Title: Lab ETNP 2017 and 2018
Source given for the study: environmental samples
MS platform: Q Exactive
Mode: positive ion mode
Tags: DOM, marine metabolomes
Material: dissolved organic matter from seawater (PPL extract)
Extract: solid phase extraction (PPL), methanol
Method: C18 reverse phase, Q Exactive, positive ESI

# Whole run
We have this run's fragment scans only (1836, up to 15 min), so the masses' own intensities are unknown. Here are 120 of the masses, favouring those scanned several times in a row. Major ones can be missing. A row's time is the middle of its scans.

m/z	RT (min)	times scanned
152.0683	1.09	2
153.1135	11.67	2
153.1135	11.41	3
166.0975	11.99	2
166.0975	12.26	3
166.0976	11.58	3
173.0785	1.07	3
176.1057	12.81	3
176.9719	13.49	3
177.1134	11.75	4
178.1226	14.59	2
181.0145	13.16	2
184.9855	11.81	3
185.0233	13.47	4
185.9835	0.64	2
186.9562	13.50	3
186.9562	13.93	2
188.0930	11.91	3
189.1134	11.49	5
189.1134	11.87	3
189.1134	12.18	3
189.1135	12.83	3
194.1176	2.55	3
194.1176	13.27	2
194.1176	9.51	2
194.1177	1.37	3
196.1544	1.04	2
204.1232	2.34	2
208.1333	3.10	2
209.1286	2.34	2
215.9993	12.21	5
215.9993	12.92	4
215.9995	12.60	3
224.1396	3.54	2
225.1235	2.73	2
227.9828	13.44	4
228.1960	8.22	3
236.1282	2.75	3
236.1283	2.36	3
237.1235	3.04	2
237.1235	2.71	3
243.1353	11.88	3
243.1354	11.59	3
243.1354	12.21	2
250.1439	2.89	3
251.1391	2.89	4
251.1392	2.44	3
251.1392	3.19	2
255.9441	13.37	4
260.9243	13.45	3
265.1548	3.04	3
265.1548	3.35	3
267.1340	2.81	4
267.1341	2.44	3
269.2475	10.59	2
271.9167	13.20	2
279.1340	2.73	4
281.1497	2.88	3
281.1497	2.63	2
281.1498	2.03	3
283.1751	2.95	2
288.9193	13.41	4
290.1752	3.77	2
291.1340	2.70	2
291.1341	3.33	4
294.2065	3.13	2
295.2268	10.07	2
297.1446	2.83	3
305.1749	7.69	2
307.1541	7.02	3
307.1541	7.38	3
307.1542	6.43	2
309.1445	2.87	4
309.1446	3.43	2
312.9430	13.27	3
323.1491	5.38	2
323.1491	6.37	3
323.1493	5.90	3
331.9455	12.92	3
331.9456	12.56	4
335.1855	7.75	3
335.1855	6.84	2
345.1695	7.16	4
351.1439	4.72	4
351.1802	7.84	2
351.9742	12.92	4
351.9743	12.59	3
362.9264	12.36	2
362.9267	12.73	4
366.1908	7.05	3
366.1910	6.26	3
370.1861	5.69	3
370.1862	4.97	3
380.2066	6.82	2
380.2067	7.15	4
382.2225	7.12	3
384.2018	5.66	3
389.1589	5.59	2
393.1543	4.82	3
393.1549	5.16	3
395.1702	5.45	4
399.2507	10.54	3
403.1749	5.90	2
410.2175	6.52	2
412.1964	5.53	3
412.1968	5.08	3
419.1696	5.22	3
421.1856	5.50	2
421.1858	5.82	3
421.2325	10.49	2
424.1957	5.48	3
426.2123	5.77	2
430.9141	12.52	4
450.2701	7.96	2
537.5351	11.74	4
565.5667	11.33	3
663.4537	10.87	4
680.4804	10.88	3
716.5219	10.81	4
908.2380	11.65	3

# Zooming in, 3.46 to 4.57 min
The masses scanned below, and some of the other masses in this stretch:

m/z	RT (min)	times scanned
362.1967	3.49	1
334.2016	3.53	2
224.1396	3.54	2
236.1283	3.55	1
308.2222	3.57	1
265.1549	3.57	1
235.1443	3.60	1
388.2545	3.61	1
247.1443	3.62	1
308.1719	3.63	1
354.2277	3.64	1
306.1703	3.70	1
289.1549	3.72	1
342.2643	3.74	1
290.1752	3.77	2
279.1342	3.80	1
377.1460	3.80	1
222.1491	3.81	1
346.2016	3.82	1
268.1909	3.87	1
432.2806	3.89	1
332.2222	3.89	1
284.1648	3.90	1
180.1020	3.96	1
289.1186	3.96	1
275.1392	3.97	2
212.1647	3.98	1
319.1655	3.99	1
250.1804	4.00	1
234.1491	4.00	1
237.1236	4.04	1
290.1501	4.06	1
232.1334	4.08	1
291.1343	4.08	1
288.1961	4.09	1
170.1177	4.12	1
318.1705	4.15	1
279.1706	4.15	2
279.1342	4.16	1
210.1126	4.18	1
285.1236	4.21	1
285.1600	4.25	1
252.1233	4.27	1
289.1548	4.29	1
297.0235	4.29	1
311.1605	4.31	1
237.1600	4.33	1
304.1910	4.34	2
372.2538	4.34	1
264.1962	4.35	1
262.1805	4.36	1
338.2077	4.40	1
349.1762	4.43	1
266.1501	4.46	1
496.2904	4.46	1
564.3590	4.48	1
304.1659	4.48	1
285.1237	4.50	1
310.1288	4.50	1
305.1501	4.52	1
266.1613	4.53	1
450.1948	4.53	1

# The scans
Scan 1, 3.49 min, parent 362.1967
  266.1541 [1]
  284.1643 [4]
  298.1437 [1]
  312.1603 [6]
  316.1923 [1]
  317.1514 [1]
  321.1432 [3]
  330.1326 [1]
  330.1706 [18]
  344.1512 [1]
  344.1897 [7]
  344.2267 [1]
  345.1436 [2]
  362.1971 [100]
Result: Ion formula C20H28NO5+; adduct and structure open.
Peak assignments: 362.1971 C20H28NO5+ (precursor); 330.1706 C19H24NO4+ (CH4O lost); 312.1603 C19H22NO3+; 298.1437 C18H20NO3+; 284.1643 C18H22NO2+ (C2H6O3 lost); 266.1541 C18H20NO+

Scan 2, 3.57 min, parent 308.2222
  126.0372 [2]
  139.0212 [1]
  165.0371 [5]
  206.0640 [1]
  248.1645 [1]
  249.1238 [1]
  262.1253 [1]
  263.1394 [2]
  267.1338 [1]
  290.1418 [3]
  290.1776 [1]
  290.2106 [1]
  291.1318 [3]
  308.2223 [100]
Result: Ion C18H30NO3+, likely [M+H]+ of C18H29NO3; structure open.

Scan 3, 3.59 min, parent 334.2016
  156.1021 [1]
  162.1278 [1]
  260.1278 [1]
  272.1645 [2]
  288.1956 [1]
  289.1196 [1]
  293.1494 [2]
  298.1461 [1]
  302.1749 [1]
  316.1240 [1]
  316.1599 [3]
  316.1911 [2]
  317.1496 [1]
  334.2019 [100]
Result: Ion formula probably C19H28NO4+. This scan alone may not settle the call.

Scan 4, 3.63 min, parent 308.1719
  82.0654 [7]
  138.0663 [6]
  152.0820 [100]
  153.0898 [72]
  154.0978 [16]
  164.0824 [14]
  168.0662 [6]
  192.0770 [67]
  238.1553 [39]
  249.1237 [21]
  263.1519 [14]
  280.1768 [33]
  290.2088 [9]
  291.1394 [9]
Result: Ion C14H22N5O3+, likely [M+H]+ of C14H21N5O3; structure open.
Peak assignments: 280.1768 C13H22N5O2+ (CO lost); 249.1237 C13H17N2O3+ (CH5N3 lost); 238.1553 C12H20N3O2+ (C2H2N2O lost); 192.0770 C9H10N3O2+; 168.0662 C8H10NO3+; 164.0824 C8H10N3O+; 154.0978 C7H12N3O+; 153.0898 C7H11N3O+•; 152.0820 C7H10N3O+; 138.0663 C6H8N3O+; 82.0654 C5H8N+

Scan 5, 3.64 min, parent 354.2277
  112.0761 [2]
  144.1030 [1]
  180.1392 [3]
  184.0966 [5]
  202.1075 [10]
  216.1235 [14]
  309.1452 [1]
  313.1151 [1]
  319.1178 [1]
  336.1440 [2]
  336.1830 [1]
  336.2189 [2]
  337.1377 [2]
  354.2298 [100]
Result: Ion formula C19H32NO5+; adduct and structure open.
Peak assignments: 354.2298 C19H32NO5+ (precursor); 216.1235 C10H18NO4+; 202.1075 C9H16NO4+; 184.0966 C9H14NO3+; 180.1392 C11H18NO+; 144.1030 C7H14NO2+; 112.0761 C6H10NO+

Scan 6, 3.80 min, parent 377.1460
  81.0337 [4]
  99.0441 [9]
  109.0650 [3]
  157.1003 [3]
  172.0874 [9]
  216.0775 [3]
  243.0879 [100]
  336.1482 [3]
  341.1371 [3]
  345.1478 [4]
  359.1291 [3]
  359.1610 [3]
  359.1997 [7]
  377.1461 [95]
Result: Level 3: C17H20N4O6 | [M+H]+ | Riboflavin or isomer | Cc1cc2nc3c(=O)[nH]c(=O)nc-3n(CC(O)C(O)C(O)CO)c2cc1C. Belongs to Organoheterocyclic compounds / Pteridines and derivatives.
Peak assignments: 377.1461 C17H21N4O6+ (precursor); 243.0879 C12H11N4O2+; 216.0775 C11H10N3O2+; 172.0874 C10H10N3+; 99.0441 C5H7O2+; 81.0337 C5H5O+

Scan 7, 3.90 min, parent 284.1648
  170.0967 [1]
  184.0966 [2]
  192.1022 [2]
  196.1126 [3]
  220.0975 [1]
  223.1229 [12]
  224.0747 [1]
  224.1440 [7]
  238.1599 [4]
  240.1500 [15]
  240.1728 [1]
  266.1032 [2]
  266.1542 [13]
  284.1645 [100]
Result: Ion formula C18H22NO2+; adduct and structure open.

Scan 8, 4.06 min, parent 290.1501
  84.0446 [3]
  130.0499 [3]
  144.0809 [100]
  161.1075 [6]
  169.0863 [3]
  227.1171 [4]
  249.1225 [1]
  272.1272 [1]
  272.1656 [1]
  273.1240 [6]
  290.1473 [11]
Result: Ion formula C15H20N3O3+; adduct and structure open.
Peak assignments: 290.1473 C15H20N3O3+ (precursor); 273.1240 C15H17N2O3+ (NH3 lost); 161.1075 C10H13N2+; 144.0809 C10H10N+

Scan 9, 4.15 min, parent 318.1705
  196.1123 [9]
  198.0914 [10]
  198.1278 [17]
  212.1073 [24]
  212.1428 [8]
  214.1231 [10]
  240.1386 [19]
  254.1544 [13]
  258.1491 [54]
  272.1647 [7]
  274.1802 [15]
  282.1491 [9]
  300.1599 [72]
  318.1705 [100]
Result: Ion formula C18H24NO4+; adduct and structure open.
Peak assignments: 318.1705 C18H24NO4+ (precursor); 300.1599 C18H22NO3+ (H2O lost); 282.1491 C18H20NO2+ (2 H2O lost); 274.1802 C17H24NO2+ (CO2 lost); 272.1647 C17H22NO2+ (CH2O2 lost); 258.1491 C16H20NO2+ (C2H4O2 lost); 254.1544 C17H20NO+ (CH2O2 + H2O lost); 240.1386 C16H18NO+ (C2H6O3 lost); 214.1231 C14H16NO+; 212.1428 C15H18N+; 212.1073 C14H14NO+; 198.1278 C14H16N+; 198.0914 C13H12NO+; 196.1123 C14H14N+

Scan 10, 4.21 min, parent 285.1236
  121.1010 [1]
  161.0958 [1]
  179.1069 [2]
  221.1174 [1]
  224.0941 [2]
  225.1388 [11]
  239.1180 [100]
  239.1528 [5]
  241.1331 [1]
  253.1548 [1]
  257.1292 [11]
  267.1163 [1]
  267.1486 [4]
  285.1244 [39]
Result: Ion C16H17N2O3+, likely [M+H]+ of C16H16N2O3; structure open.
Peak assignments: 285.1244 C16H17N2O3+ (precursor); 257.1292 C15H17N2O2+ (CO lost); 239.1180 C15H15N2O+ (CH2O2 lost)

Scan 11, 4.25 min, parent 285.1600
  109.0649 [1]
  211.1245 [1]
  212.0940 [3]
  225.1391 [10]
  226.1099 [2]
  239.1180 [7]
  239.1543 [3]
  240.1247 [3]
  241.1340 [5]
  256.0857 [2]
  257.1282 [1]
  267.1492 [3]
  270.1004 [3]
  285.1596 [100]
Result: Ion C17H21N2O2+, likely [M+H]+ of C17H20N2O2; structure open.
Peak assignments: 285.1596 C17H21N2O2+ (precursor); 267.1492 C17H19N2O+ (H2O lost); 257.1282 C15H17N2O2+ (C2H4 lost); 241.1340 C15H17N2O+ (C2H4O lost); 239.1543 C16H19N2+ (CH2O2 lost); 239.1180 C15H15N2O+ (C2H6O lost); 226.1099 C14H14N2O+•; 225.1391 C15H17N2+ (C2H4O2 lost); 212.0940 C13H12N2O+•; 109.0649 C7H9O+

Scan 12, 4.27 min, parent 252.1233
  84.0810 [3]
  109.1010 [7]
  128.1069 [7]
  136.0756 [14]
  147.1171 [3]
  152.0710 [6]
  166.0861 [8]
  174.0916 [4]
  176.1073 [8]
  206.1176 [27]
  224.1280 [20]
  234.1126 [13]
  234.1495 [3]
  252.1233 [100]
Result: Ion formula C13H18NO4+; adduct and structure open.
Peak assignments: 252.1233 C13H18NO4+ (precursor); 234.1126 C13H16NO3+ (H2O lost); 224.1280 C12H18NO3+ (CO lost); 206.1176 C12H16NO2+ (CH2O2 lost); 176.1073 C11H14NO+ (C2H4O3 lost); 174.0916 C11H12NO+ (C2H6O3 lost); 166.0861 C9H12NO2+ (C4H6O2 lost); 152.0710 C8H10NO2+; 147.1171 C11H15+; 136.0756 C8H10NO+; 128.1069 C7H14NO+; 109.1010 C8H13+; 84.0810 C5H10N+

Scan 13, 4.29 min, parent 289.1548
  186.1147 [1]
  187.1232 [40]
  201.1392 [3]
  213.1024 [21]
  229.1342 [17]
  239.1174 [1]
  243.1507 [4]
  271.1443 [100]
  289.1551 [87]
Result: Ion formula C16H21N2O3+; adduct and structure open.
Peak assignments: 289.1551 C16H21N2O3+ (precursor); 271.1443 C16H19N2O2+ (H2O lost); 229.1342 C14H17N2O+ (C2H4O2 lost); 213.1024 C13H13N2O+ (C3H8O2 lost); 187.1232 C12H15N2+

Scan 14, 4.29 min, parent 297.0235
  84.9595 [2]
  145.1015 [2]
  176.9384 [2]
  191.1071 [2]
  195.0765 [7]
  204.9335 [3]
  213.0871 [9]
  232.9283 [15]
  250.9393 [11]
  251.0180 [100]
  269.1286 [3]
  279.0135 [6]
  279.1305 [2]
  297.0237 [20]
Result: Ranked ion formulas (unconfirmed): C12H14BrN2O2+, score 0.61; C12H9O9+, score 0.38. The first would be C12H13BrN2O2 as [M+H]+. Assuming C12H14BrN2O2+: peaks explained: 279.0135 C12H12BrN2O+, 251.0180 C11H12BrN2+. Precursor loses CH2O2 to 251.0180.

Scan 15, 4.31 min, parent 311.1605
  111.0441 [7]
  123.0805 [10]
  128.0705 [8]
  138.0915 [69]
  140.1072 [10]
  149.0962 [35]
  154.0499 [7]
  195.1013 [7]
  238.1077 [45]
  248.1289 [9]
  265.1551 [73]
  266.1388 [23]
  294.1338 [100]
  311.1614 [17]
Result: Ion formula C15H23N2O5+; adduct and structure open.
Peak assignments: 311.1614 C15H23N2O5+ (precursor); 294.1338 C15H20NO5+ (NH3 lost); 266.1388 C14H20NO4+ (CH3NO lost); 265.1551 C14H21N2O3+ (CH2O2 lost); 248.1289 C14H18NO3+ (CH5NO2 lost); 238.1077 C12H16NO4+ (C3H7NO lost); 195.1013 C11H15O3+; 154.0499 C7H8NO3+; 149.0962 C10H13O+; 140.1072 C8H14NO+; 138.0915 C8H12NO+; 128.0705 C6H10NO2+; 123.0805 C8H11O+; 111.0441 C6H7O2+

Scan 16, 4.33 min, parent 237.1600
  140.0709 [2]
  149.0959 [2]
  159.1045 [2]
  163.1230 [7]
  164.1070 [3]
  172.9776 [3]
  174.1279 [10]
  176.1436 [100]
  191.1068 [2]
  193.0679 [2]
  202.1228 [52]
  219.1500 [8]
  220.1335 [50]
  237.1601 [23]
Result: Ion formula C13H21N2O2+; adduct and structure open.
Peak assignments: 237.1601 C13H21N2O2+ (precursor); 220.1335 C13H18NO2+ (NH3 lost); 219.1500 C13H19N2O+ (H2O lost); 202.1228 C13H16NO+ (H2O + NH3 lost); 176.1436 C12H18N+ (CH3NO2 lost); 174.1279 C12H16N+ (CH5NO2 lost); 163.1230 C10H15N2+ (C3H6O2 lost)

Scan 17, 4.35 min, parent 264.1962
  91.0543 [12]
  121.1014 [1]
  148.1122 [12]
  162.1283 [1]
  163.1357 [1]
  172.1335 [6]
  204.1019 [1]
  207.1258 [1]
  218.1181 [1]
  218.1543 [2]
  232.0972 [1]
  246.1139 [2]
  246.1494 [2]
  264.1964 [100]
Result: Ion formula C16H26NO2+; adduct and structure open.
Peak assignments: 264.1964 C16H26NO2+ (precursor); 218.1543 C14H20NO+ (C2H6O lost); 172.1335 C9H18NO2+ (C7H8 lost); 162.1283 C11H16N+; 148.1122 C10H14N+; 121.1014 C9H13+; 91.0543 C7H7+

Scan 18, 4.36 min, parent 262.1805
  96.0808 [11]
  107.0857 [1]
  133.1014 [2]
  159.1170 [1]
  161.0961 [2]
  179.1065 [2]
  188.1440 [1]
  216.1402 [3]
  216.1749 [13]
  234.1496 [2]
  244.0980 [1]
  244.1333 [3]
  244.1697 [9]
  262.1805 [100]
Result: Ion formula C16H24NO2+; adduct and structure open.
Peak assignments: 262.1805 C16H24NO2+ (precursor); 244.1697 C16H22NO+ (H2O lost); 234.1496 C14H20NO2+ (C2H4 lost); 216.1749 C15H22N+ (CH2O2 lost); 188.1440 C13H18N+ (C3H6O2 lost); 179.1065 C11H15O2+ (C5H9N lost); 161.0961 C11H13O+; 159.1170 C12H15+; 133.1014 C10H13+; 107.0857 C8H11+; 96.0808 C6H10N+

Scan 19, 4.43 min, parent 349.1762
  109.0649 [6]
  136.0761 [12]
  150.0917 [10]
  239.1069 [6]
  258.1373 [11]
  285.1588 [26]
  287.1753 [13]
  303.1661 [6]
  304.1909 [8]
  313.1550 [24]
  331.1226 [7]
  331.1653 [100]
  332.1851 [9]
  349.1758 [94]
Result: Ion C18H25N2O5+, likely [M+H]+ of C18H24N2O5; structure open.
Peak assignments: 349.1758 C18H25N2O5+ (precursor); 331.1653 C18H23N2O4+ (H2O lost); 313.1550 C18H21N2O3+ (2 H2O lost); 287.1753 C17H23N2O2+ (CH2O3 lost); 258.1373 C15H18N2O2+•; 239.1069 C16H15O2+; 150.0917 C9H12NO+; 136.0761 C8H10NO+; 109.0649 C7H9O+

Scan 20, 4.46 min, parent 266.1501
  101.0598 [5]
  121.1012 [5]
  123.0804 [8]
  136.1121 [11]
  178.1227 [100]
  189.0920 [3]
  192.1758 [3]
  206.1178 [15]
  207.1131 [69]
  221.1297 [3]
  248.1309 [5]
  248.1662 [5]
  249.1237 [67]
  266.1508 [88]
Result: Ion formula probably C13H20N3O3+.
Peak assignments: 266.1508 C13H20N3O3+ (precursor); 249.1237 C13H17N2O3+ (NH3 lost); 207.1131 C11H15N2O2+ (C2H5NO lost); 206.1178 C12H16NO2+ (CH4N2O lost); 178.1227 C11H16NO+ (C2H4N2O2 lost); 136.1121 C9H14N+; 123.0804 C8H11O+; 121.1012 C9H13+; 101.0598 C5H9O2+

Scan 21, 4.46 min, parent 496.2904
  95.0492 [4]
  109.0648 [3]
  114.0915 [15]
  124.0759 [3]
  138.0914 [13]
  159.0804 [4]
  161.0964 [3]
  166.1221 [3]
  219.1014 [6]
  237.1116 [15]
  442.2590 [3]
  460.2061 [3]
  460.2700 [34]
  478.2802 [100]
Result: Ion formula C26H42NO8+; adduct and structure open.
Peak assignments: 478.2802 C26H40NO7+ (H2O lost); 460.2700 C26H38NO6+ (2 H2O lost); 237.1116 C13H17O4+; 219.1014 C13H15O3+; 159.0804 C11H11O+; 138.0914 C8H12NO+; 114.0915 C6H12NO+

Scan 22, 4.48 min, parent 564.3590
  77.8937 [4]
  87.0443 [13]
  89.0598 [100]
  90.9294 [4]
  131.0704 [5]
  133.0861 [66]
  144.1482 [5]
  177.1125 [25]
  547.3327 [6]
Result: Tentative: dodecaethylene glycol (C24H50O13, [M+NH4]+), OCCOCCOCCOCCOCCOCCOCCOCCOCCOCCOCCOCCO, or a close isomer. (Organooxygen compounds).
Peak assignments: 547.3327 C24H51O13+ (NH3 lost); 177.1125 C8H17O4+; 133.0861 C6H13O3+; 131.0704 C6H11O3+; 89.0598 C4H9O2+; 87.0443 C4H7O2+

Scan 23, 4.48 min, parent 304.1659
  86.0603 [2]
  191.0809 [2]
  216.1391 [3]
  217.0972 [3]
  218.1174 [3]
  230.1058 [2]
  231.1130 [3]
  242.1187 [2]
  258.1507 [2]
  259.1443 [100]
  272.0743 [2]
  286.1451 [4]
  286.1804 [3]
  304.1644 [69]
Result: Ion formula probably C16H22N3O3+. This ion alone may not settle the call.
Peak assignments: 304.1644 C16H22N3O3+ (precursor); 259.1443 C15H19N2O2+ (CH3NO lost)

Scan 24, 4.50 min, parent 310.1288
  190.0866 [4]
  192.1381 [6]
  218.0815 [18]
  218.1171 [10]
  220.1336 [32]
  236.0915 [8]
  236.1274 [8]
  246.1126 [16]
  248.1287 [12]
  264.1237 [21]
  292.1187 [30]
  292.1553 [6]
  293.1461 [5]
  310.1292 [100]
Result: Ion C15H20NO6+, likely [M+H]+ of C15H19NO6; structure open.
Peak assignments: 310.1292 C15H20NO6+ (precursor); 292.1187 C15H18NO5+ (H2O lost); 264.1237 C14H18NO4+ (CH2O2 lost); 248.1287 C14H18NO3+ (CH2O3 lost); 246.1126 C14H16NO3+ (CH2O2 + H2O lost); 236.1274 C13H18NO3+ (C2H2O3 lost); 236.0915 C12H14NO4+ (C3H6O2 lost); 220.1336 C13H18NO2+ (C2H2O4 lost); 218.1171 C13H16NO2+ (C2H4O4 lost); 218.0815 C12H12NO3+ (C3H8O3 lost); 192.1381 C12H18NO+; 190.0866 C11H12NO2+

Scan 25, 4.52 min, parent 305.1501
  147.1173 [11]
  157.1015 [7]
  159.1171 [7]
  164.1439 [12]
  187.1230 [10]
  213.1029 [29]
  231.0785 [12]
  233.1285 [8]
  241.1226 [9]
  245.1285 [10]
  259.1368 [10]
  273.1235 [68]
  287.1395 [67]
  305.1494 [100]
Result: Ion formula probably C16H21N2O4+.
Peak assignments: 305.1494 C16H21N2O4+ (precursor); 287.1395 C16H19N2O3+ (H2O lost); 273.1235 C15H17N2O3+ (CH4O lost); 245.1285 C14H17N2O2+ (C2H4O2 lost); 233.1285 C13H17N2O2+ (C3H4O2 lost); 213.1029 C13H13N2O+ (C3H8O3 lost); 187.1230 C12H15N2+; 164.1439 C11H18N+; 159.1171 C12H15+; 157.1015 C12H13+; 147.1173 C11H15+

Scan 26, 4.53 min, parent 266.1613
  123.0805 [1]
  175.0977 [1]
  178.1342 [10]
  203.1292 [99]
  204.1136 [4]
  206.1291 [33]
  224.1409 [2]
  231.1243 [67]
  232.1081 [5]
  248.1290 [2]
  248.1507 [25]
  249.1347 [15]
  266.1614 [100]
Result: Ion C12H20N5O2+, likely [M+H]+ of C12H19N5O2; structure open.
Peak assignments: 266.1614 C12H20N5O2+ (precursor); 249.1347 C12H17N4O2+ (NH3 lost); 248.1507 C12H18N5O+ (H2O lost); 231.1243 C12H15N4O+ (H2O + NH3 lost); 206.1291 C11H16N3O+ (CH4N2O lost); 203.1292 C11H15N4+ (CH5NO2 lost); 178.1342 C10H16N3+ (C2H4N2O2 lost)

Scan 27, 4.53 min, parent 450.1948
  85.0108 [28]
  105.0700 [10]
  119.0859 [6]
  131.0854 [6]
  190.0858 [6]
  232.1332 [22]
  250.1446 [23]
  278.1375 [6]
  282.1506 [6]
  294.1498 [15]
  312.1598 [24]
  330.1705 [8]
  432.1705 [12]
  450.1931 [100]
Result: Ranked ion formulas (unconfirmed): C23H32NO6S+, score 0.57. Assuming C23H32NO6S+: fragment formulas: 330.1705 C19H24NO4+, 312.1598 C19H22NO3+, 294.1498 C19H20NO2+, 250.1446 C14H20NO3+, 232.1332 C14H18NO2+, 190.0858 C11H12NO2+, 131.0854 C10H11+, 119.0859 C9H11+, 105.0700 C8H9+, 85.0108 C4H5S+.

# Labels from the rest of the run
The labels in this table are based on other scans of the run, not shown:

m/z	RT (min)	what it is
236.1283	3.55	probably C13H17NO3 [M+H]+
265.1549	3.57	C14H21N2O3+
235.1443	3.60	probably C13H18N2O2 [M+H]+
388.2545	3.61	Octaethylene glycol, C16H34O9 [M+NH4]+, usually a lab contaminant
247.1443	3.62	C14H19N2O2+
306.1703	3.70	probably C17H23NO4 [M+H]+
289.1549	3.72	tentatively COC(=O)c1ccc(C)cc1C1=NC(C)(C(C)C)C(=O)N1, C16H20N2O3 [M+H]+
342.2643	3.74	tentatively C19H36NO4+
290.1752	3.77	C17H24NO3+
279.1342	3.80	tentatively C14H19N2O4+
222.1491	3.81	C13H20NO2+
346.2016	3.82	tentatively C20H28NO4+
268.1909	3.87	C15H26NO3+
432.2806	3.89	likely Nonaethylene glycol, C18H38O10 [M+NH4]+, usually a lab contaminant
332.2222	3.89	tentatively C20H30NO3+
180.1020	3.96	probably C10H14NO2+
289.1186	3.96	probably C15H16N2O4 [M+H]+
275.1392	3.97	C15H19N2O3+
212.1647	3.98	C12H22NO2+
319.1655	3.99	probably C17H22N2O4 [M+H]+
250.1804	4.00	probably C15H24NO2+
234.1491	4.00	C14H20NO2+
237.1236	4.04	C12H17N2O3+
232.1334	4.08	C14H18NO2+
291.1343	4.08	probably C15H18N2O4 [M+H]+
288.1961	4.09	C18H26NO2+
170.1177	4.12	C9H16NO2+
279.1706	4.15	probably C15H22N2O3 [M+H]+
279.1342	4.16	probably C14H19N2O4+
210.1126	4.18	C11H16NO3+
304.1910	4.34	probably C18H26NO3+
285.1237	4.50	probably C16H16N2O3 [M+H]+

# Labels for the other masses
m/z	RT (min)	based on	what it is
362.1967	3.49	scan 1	C20H28NO5+
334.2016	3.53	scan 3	tentatively C19H28NO4+
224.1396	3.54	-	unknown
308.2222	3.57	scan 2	probably C18H29NO3 [M+H]+
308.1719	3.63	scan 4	probably C14H21N5O3 [M+H]+
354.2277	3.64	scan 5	C19H32NO5+
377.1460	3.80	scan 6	tentatively Riboflavin or an isomer, C17H20N4O6 [M+H]+
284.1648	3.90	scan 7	probably C18H22NO2+
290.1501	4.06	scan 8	C15H20N3O3+
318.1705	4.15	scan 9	C18H24NO4+
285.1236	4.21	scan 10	probably C16H16N2O3 [M+H]+
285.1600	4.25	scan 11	probably C17H20N2O2 [M+H]+
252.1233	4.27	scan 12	C13H18NO4+
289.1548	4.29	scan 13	C16H21N2O3+
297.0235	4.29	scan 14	unknown
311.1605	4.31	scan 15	C15H23N2O5+
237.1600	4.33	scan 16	C13H21N2O2+
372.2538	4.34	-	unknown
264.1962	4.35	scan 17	C16H26NO2+
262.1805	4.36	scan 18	C16H24NO2+
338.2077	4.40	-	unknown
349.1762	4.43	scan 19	probably C18H24N2O5 [M+H]+
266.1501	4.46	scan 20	tentatively C13H20N3O3+
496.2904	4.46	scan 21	C26H42NO8+
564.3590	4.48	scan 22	tentatively dodecaethylene glycol or an isomer, C24H50O13 [M+NH4]+, usually a lab contaminant
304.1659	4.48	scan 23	tentatively C16H22N3O3+
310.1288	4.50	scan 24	probably C15H19NO6 [M+H]+
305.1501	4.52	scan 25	tentatively C16H21N2O4+
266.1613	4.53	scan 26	probably C12H19N5O2 [M+H]+
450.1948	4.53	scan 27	unknown